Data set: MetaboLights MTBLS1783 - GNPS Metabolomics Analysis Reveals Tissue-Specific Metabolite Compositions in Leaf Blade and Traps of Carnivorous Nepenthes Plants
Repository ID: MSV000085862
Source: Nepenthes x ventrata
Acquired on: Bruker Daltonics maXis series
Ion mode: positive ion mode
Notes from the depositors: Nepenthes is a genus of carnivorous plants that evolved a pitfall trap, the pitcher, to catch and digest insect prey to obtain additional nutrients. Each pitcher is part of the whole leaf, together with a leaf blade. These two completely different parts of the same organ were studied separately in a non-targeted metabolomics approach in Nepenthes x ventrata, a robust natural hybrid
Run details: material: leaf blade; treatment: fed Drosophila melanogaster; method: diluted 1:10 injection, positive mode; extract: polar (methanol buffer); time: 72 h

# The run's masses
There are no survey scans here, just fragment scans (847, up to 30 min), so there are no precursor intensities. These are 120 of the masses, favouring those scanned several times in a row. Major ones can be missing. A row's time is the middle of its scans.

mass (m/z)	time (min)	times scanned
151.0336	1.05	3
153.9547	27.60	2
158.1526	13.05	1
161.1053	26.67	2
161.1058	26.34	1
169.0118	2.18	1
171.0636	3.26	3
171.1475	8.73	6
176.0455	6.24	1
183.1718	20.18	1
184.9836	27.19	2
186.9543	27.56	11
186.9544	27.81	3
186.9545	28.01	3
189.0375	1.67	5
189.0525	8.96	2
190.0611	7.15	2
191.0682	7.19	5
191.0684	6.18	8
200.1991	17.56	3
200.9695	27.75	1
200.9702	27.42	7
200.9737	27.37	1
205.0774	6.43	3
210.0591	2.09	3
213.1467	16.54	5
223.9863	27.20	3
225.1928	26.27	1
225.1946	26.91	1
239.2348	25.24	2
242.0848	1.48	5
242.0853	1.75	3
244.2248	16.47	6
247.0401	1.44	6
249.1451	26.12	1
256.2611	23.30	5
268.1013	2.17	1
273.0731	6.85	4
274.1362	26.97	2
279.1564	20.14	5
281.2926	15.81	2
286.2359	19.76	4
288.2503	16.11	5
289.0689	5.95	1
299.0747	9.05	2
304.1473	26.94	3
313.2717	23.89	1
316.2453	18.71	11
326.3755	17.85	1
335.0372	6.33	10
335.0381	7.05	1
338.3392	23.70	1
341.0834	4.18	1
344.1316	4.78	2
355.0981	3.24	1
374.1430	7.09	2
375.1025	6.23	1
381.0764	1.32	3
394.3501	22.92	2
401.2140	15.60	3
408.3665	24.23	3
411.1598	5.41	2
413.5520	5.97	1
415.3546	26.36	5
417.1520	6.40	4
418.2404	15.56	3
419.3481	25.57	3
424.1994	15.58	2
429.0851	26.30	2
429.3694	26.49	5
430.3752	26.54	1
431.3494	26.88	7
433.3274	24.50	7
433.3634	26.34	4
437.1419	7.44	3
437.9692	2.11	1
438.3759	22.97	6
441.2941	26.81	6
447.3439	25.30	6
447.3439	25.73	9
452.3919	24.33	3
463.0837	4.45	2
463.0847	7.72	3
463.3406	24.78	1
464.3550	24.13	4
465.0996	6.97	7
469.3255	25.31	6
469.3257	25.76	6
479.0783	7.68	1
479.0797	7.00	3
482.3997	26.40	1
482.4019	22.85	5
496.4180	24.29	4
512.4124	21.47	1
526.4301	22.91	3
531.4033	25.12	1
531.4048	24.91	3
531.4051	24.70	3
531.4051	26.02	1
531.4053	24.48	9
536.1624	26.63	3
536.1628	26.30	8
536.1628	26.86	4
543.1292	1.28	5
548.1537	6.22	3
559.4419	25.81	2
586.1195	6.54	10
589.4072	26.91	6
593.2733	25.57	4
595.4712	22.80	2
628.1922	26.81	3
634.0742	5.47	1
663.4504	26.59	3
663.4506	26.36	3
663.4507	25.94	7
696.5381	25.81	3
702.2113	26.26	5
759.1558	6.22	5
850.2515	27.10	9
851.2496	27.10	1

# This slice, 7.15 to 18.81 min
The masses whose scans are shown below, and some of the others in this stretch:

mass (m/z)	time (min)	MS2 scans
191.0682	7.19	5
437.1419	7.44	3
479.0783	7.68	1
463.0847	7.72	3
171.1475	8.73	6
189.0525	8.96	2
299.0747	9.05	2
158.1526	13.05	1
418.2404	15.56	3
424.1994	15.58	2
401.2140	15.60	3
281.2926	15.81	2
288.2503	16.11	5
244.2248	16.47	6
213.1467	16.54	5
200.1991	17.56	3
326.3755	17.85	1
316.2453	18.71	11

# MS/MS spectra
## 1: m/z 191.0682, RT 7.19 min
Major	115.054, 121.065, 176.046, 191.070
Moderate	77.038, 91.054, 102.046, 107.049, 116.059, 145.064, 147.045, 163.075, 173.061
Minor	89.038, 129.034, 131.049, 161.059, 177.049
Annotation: The ion is C11H11O3+.
Fragment ions:
- 77.038 = C6H5+
- 89.038 = C7H5+
- 91.054 = C7H7+
- 102.046 = C8H6+•
- 107.049 = C7H7O+
- 115.054 = C9H7+
- 121.065 = C8H9O+
- 129.034 = C9H5O+
- 131.049 = C9H7O+
- 145.064 = C10H9O+
- 147.045 = C9H7O2+
- 161.059 = C10H9O2+
- 163.075 = C10H11O2+
- 176.046 = C10H8O3+•
- 191.070 = C11H11O3+ (precursor)

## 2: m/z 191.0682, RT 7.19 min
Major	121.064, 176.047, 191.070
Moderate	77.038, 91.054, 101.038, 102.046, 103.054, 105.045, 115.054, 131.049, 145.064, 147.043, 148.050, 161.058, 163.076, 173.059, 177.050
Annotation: The ion is C11H11O3+.
Fragment ions:
- 77.038 = C6H5+
- 91.054 = C7H7+
- 101.038 = C8H5+
- 102.046 = C8H6+•
- 103.054 = C8H7+
- 115.054 = C9H7+
- 121.064 = C8H9O+
- 131.049 = C9H7O+
- 145.064 = C10H9O+
- 147.043 = C9H7O2+
- 161.058 = C10H9O2+
- 163.076 = C10H11O2+
- 173.059 = C11H9O2+
- 176.047 = C10H8O3+•
- 191.070 = C11H11O3+ (precursor)

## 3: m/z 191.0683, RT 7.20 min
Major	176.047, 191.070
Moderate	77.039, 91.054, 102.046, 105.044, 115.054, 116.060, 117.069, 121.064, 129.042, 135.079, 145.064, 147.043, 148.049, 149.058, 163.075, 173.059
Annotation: The ion is C11H11O3+.
Fragment ions:
- 77.039 = C6H5+
- 91.054 = C7H7+
- 102.046 = C8H6+•
- 115.054 = C9H7+
- 117.069 = C9H9+
- 121.064 = C8H9O+
- 135.079 = C9H11O+
- 145.064 = C10H9O+
- 147.043 = C9H7O2+
- 149.058 = C9H9O2+
- 163.075 = C10H11O2+
- 173.059 = C11H9O2+
- 176.047 = C10H8O3+•
- 191.070 = C11H11O3+ (precursor)

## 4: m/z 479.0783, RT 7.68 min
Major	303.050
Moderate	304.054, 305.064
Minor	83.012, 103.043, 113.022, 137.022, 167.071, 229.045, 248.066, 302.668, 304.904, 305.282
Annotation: [M+H]+ of C21H18O13; probably Quercetin-3-O-glucuronide, O=C(O)C1OC(Oc2c(-c3ccc(O)c(O)c3)oc3cc(O)cc(O)c3c2=O)C(O)C(O)C1O or a near isomer. This scan alone may not settle the call.
Fragment ions:
- 83.012 = C4H3O2+
- 113.022 = C5H5O3+
- 303.050 = C15H11O7+
- 305.064 = C15H13O7+

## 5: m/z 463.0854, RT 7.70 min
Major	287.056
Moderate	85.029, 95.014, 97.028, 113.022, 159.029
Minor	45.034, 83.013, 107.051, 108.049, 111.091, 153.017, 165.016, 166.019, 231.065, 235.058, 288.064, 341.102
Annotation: Formula C21H18O12, ion [M+H]+. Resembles Kaempferol 3-glucuronide (O=C(O)C1OC(Oc2c(-c3ccc(O)cc3)oc3cc(O)cc(O)c3c2=O)C(O)C(O)C1O) but not peak for peak; possibly an isomer.
Fragment ions:
- 85.029 = C4H5O2+
- 113.022 = C5H5O3+
- 153.017 = C7H5O4+
- 159.029 = C6H7O5+
- 287.056 = C15H11O6+

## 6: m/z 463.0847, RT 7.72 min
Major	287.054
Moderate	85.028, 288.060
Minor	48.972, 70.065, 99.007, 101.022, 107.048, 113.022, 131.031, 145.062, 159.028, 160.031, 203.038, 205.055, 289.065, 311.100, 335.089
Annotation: Formula C21H18O12, ion [M+H]+. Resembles Kaempferol 3-glucuronide (O=C(O)C1OC(Oc2c(-c3ccc(O)cc3)oc3cc(O)cc(O)c3c2=O)C(O)C(O)C1O) but not peak for peak; possibly an isomer.
Fragment ions:
- 85.028 = C4H5O2+
- 113.022 = C5H5O3+
- 159.028 = C6H7O5+
- 287.054 = C15H11O6+

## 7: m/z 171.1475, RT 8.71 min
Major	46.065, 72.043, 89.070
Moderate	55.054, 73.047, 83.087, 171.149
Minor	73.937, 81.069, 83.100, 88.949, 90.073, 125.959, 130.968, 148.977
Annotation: Likely formula C9H18N2O ([M+H]+, ion C9H19N2O+).
Fragment ions:
- 46.065 = C2H8N+
- 55.054 = C4H7+
- 72.043 = C3H6NO+
- 89.070 = C3H9N2O+
- 171.149 = C9H19N2O+ (precursor)
Structure candidates for C9H18N2O [M+H]+, most likely first:
- 3-Cyclohexyl-1,1-dimethylurea, CN(C)C(=O)NC1CCCCC1 (38%)
- other (62%)

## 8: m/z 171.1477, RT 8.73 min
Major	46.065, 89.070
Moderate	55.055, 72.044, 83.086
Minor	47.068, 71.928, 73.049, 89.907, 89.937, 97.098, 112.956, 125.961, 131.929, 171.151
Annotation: Likely formula C9H18N2O ([M+H]+, ion C9H19N2O+).
Fragment ions:
- 46.065 = C2H8N+
- 55.055 = C4H7+
- 72.044 = C3H6NO+
- 83.086 = C6H11+
- 89.070 = C3H9N2O+
Structure candidates for C9H18N2O [M+H]+, most likely first:
- 3-Cyclohexyl-1,1-dimethylurea, CN(C)C(=O)NC1CCCCC1 (38%)
- other (62%)

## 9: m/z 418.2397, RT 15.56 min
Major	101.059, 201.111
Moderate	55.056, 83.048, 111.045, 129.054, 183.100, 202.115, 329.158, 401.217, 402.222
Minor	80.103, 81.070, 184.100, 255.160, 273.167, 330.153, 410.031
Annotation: The ion is C20H36NO8+.
Fragment ions:
- 81.070 = C6H9+
- 83.048 = C5H7O+
- 101.059 = C5H9O2+
- 129.054 = C6H9O3+
- 183.100 = C10H15O3+
- 201.111 = C10H17O4+
- 255.160 = C14H23O4+
- 273.167 = C14H25O5+
- 329.158 = C16H25O7+
- 330.153 = C15H24NO7+
- 401.217 = C20H33O8+

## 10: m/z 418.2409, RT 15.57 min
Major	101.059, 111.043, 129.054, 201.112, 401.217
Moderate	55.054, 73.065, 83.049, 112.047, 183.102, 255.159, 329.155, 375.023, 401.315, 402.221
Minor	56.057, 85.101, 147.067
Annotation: The ion is C20H36NO8+.
Fragment ions:
- 55.054 = C4H7+
- 73.065 = C4H9O+
- 83.049 = C5H7O+
- 85.101 = C6H13+
- 101.059 = C5H9O2+
- 111.043 = C6H7O2+
- 129.054 = C6H9O3+
- 183.102 = C10H15O3+
- 201.112 = C10H17O4+
- 255.159 = C14H23O4+
- 401.217 = C20H33O8+

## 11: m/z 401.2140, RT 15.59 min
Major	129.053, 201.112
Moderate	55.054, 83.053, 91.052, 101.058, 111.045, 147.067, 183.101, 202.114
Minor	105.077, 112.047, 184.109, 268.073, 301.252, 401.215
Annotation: The ion is C20H33O8+.
Fragment ions:
- 55.054 = C4H7+
- 111.045 = C6H7O2+
- 129.053 = C6H9O3+
- 183.101 = C10H15O3+
- 201.112 = C10H17O4+
- 401.215 = C20H33O8+ (precursor)

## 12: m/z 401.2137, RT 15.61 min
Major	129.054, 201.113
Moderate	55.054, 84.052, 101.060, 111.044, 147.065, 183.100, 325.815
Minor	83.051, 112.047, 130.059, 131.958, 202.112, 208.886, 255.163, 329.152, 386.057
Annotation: The ion is C20H33O8+.
Fragment ions:
- 55.054 = C4H7+
- 101.060 = C5H9O2+
- 111.044 = C6H7O2+
- 129.054 = C6H9O3+
- 147.065 = C6H11O4+
- 183.100 = C10H15O3+
- 201.113 = C10H17O4+

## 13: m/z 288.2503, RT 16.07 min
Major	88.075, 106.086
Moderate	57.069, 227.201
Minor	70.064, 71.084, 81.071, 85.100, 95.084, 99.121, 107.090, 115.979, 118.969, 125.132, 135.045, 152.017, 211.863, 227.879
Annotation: [M+H]+ of C16H33NO3: Lauryl diethanolamide, CCCCCCCCCCCC(=O)N(CCO)CCO, or an isomer much like it.
Fragment ions:
- 57.069 = C4H9+
- 70.064 = C4H8N+
- 85.100 = C6H13+
- 88.075 = C4H10NO+
- 95.084 = C7H11+
- 106.086 = C4H12NO2+
- 125.132 = C9H17+
- 227.201 = C14H27O2+
Structure candidates for C16H33NO3 [M+H]+, most likely first:
- Lauryl diethanolamide, CCCCCCCCCCCC(=O)N(CCO)CCO (15%)
- other (85%)

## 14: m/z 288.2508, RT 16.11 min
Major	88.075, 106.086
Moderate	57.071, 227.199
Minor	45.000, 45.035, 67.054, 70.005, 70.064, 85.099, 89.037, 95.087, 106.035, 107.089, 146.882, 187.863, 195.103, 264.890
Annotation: Lauryl diethanolamide, C16H33NO3, [M+H]+, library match (level 2). SMILES CCCCCCCCCCCC(=O)N(CCO)CCO Chain, branch and double-bond positions are not determined.
Fragment ions:
- 57.071 = C4H9+
- 67.054 = C5H7+
- 70.064 = C4H8N+
- 88.075 = C4H10NO+
- 106.086 = C4H12NO2+
- 227.199 = C14H27O2+

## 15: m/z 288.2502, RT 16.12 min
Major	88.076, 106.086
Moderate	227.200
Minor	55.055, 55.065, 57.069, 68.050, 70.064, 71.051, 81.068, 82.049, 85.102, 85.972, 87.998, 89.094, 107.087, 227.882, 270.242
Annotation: [M+H]+ of C16H33NO3: Lauryl diethanolamide, CCCCCCCCCCCC(=O)N(CCO)CCO, or an isomer much like it. Class: Fatty Acyls.
Fragment ions:
- 55.055 = C4H7+
- 57.069 = C4H9+
- 68.050 = C4H6N+
- 70.064 = C4H8N+
- 88.076 = C4H10NO+
- 106.086 = C4H12NO2+
- 227.200 = C14H27O2+
Structure candidates for C16H33NO3 [M+H]+, most likely first:
- Lauryl diethanolamide, CCCCCCCCCCCC(=O)N(CCO)CCO (15%)
- other (85%)

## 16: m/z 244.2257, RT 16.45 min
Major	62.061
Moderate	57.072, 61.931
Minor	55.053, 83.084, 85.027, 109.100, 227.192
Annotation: N-acylethanolamine; NAE 12:0; C14H29NO2; [M+H]+.
Fragment ions:
- 55.053 = C4H7+
- 62.061 = C2H8NO+
- 85.027 = C4H5O2+
- 109.100 = C8H13+

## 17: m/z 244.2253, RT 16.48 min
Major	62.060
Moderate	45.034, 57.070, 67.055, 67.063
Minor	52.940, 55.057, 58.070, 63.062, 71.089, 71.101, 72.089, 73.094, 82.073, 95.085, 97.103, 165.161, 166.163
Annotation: Lipid: NAE 12:0 (C14H29NO2, [M+H]+). The spectrum gives chain length, not branching or attachment site.
Fragment ions:
- 45.034 = C2H5O+
- 57.070 = C4H9+
- 62.060 = C2H8NO+
- 67.055 = C5H7+
- 95.085 = C7H11+

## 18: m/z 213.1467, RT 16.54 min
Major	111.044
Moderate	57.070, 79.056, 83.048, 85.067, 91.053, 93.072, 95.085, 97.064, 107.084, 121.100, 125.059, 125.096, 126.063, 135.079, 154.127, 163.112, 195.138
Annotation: The ion is C12H21O3+.
Fragment ions:
- 57.070 = C4H9+
- 83.048 = C5H7O+
- 91.053 = C7H7+
- 95.085 = C7H11+
- 97.064 = C6H9O+
- 111.044 = C6H7O2+
- 121.100 = C9H13+
- 125.059 = C7H9O2+
- 125.096 = C8H13O+
- 135.079 = C9H11O+
- 163.112 = C11H15O+
- 195.138 = C12H19O2+
Structure candidates for C12H20O3 [M+H]+, most likely first:
- 2-hexyl-4-methoxy-2,3-dihydropyran-6-one, CCCCCCC1CC(OC)=CC(=O)O1 (7%)
- 3-hexylidene-4-methoxy-5-methyloxolan-2-one, CCCCCC=C1C(=O)OC(C)C1OC (5%)
- other (88%)

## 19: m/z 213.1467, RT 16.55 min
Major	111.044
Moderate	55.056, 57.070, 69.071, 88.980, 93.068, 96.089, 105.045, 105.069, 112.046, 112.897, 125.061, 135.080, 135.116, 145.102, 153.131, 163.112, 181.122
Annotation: Likely formula C12H20O3 ([M+H]+, ion C12H21O3+).
Fragment ions:
- 57.070 = C4H9+
- 69.071 = C5H9+
- 105.069 = C8H9+
- 111.044 = C6H7O2+
- 135.080 = C9H11O+
- 135.116 = C10H15+
- 163.112 = C11H15O+
- 181.122 = C11H17O2+

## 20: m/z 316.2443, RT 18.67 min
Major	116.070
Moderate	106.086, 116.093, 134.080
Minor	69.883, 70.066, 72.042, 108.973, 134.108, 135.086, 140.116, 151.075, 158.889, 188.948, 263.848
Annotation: The ion is C17H34NO4+. Class: Fatty Acyls.
Fragment ions:
- 106.086 = C4H12NO2+
- 116.070 = C5H10NO2+
- 134.080 = C5H12NO3+
- 151.075 = C9H11O2+

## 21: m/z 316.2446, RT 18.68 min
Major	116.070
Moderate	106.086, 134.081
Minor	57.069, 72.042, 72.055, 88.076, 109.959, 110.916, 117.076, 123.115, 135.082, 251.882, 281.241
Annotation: The ion is C17H34NO4+.
Fragment ions:
- 57.069 = C4H9+
- 88.076 = C4H10NO+
- 106.086 = C4H12NO2+
- 116.070 = C5H10NO2+
- 134.081 = C5H12NO3+

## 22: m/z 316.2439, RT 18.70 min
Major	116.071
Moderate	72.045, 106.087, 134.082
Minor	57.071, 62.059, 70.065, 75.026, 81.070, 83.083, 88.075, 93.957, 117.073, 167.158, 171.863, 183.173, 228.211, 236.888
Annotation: The ion is C17H34NO4+.
Fragment ions:
- 57.071 = C4H9+
- 62.059 = C2H8NO+
- 70.065 = C4H8N+
- 72.045 = C3H6NO+
- 81.070 = C6H9+
- 88.075 = C4H10NO+
- 106.087 = C4H12NO2+
- 116.071 = C5H10NO2+
- 134.082 = C5H12NO3+
- 183.173 = C12H23O+

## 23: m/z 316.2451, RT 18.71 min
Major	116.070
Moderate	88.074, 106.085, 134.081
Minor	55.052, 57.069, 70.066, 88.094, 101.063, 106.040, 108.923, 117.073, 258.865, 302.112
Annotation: The ion is C17H34NO4+.
Fragment ions:
- 70.066 = C4H8N+
- 88.074 = C4H10NO+
- 106.085 = C4H12NO2+
- 116.070 = C5H10NO2+
- 134.081 = C5H12NO3+

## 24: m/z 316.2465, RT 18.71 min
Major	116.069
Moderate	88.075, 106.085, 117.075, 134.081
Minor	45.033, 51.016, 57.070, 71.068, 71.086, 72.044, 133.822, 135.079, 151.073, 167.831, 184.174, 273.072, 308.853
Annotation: The ion is C17H34NO4+.
Fragment ions:
- 45.033 = C2H5O+
- 57.070 = C4H9+
- 71.086 = C5H11+
- 72.044 = C3H6NO+
- 88.075 = C4H10NO+
- 106.085 = C4H12NO2+
- 116.069 = C5H10NO2+
- 134.081 = C5H12NO3+
- 135.079 = C9H11O+

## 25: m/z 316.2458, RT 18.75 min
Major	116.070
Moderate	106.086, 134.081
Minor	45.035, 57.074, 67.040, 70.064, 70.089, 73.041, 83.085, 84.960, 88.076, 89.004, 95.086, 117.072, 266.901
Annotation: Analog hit: GABA-C12:0 | CCCCCCCCCCCC(=O)NCCCC(=O)O | [M+H]+ | delta +30.0106 | +CH2O. That gives C17H33NO4 ([M+H]+). Treat the relationship as a lead only.
Fragment ions:
- 83.085 = C6H11+
- 95.086 = C7H11+
- 116.070 = C5H10NO2+
- 134.081 = C5H12NO3+

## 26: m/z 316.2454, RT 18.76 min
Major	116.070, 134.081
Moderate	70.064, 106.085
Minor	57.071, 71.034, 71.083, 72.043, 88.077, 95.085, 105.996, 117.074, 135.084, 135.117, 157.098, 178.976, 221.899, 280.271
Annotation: The ion is C17H34NO4+.
Fragment ions:
- 70.064 = C4H8N+
- 88.077 = C4H10NO+
- 106.085 = C4H12NO2+
- 116.070 = C5H10NO2+
- 134.081 = C5H12NO3+

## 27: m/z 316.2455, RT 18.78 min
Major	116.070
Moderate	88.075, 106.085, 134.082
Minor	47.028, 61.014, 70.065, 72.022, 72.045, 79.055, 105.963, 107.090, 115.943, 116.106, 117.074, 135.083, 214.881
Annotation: The ion is C17H34NO4+.
Fragment ions:
- 70.065 = C4H8N+
- 72.045 = C3H6NO+
- 88.075 = C4H10NO+
- 106.085 = C4H12NO2+
- 116.070 = C5H10NO2+
- 134.082 = C5H12NO3+

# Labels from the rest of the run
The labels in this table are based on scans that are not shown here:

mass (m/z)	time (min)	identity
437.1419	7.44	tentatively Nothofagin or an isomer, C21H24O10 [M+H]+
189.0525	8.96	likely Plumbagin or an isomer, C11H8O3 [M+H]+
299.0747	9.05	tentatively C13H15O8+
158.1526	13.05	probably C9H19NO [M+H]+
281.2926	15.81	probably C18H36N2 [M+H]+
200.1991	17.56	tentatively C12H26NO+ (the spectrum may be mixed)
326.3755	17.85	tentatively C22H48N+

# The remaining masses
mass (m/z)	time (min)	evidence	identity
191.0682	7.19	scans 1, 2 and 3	C11H11O3+
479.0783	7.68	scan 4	likely Quercetin-3-O-glucuronide or an isomer, C21H18O13 [M+H]+
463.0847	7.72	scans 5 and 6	tentatively Kaempferol 3-glucuronide or an isomer, C21H18O12 [M+H]+
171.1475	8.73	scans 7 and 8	probably C9H18N2O [M+H]+
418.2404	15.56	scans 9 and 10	C20H36NO8+
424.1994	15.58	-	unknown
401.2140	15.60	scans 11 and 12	C20H33O8+
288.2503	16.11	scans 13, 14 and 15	Lauryl diethanolamide or an isomer, C16H33NO3 [M+H]+, usually a lab contaminant
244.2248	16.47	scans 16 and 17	NAE 12:0, C14H29NO2 [M+H]+
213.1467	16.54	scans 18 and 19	probably C12H20O3 [M+H]+
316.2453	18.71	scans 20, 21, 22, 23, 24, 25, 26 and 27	probably C17H33NO4 [M+H]+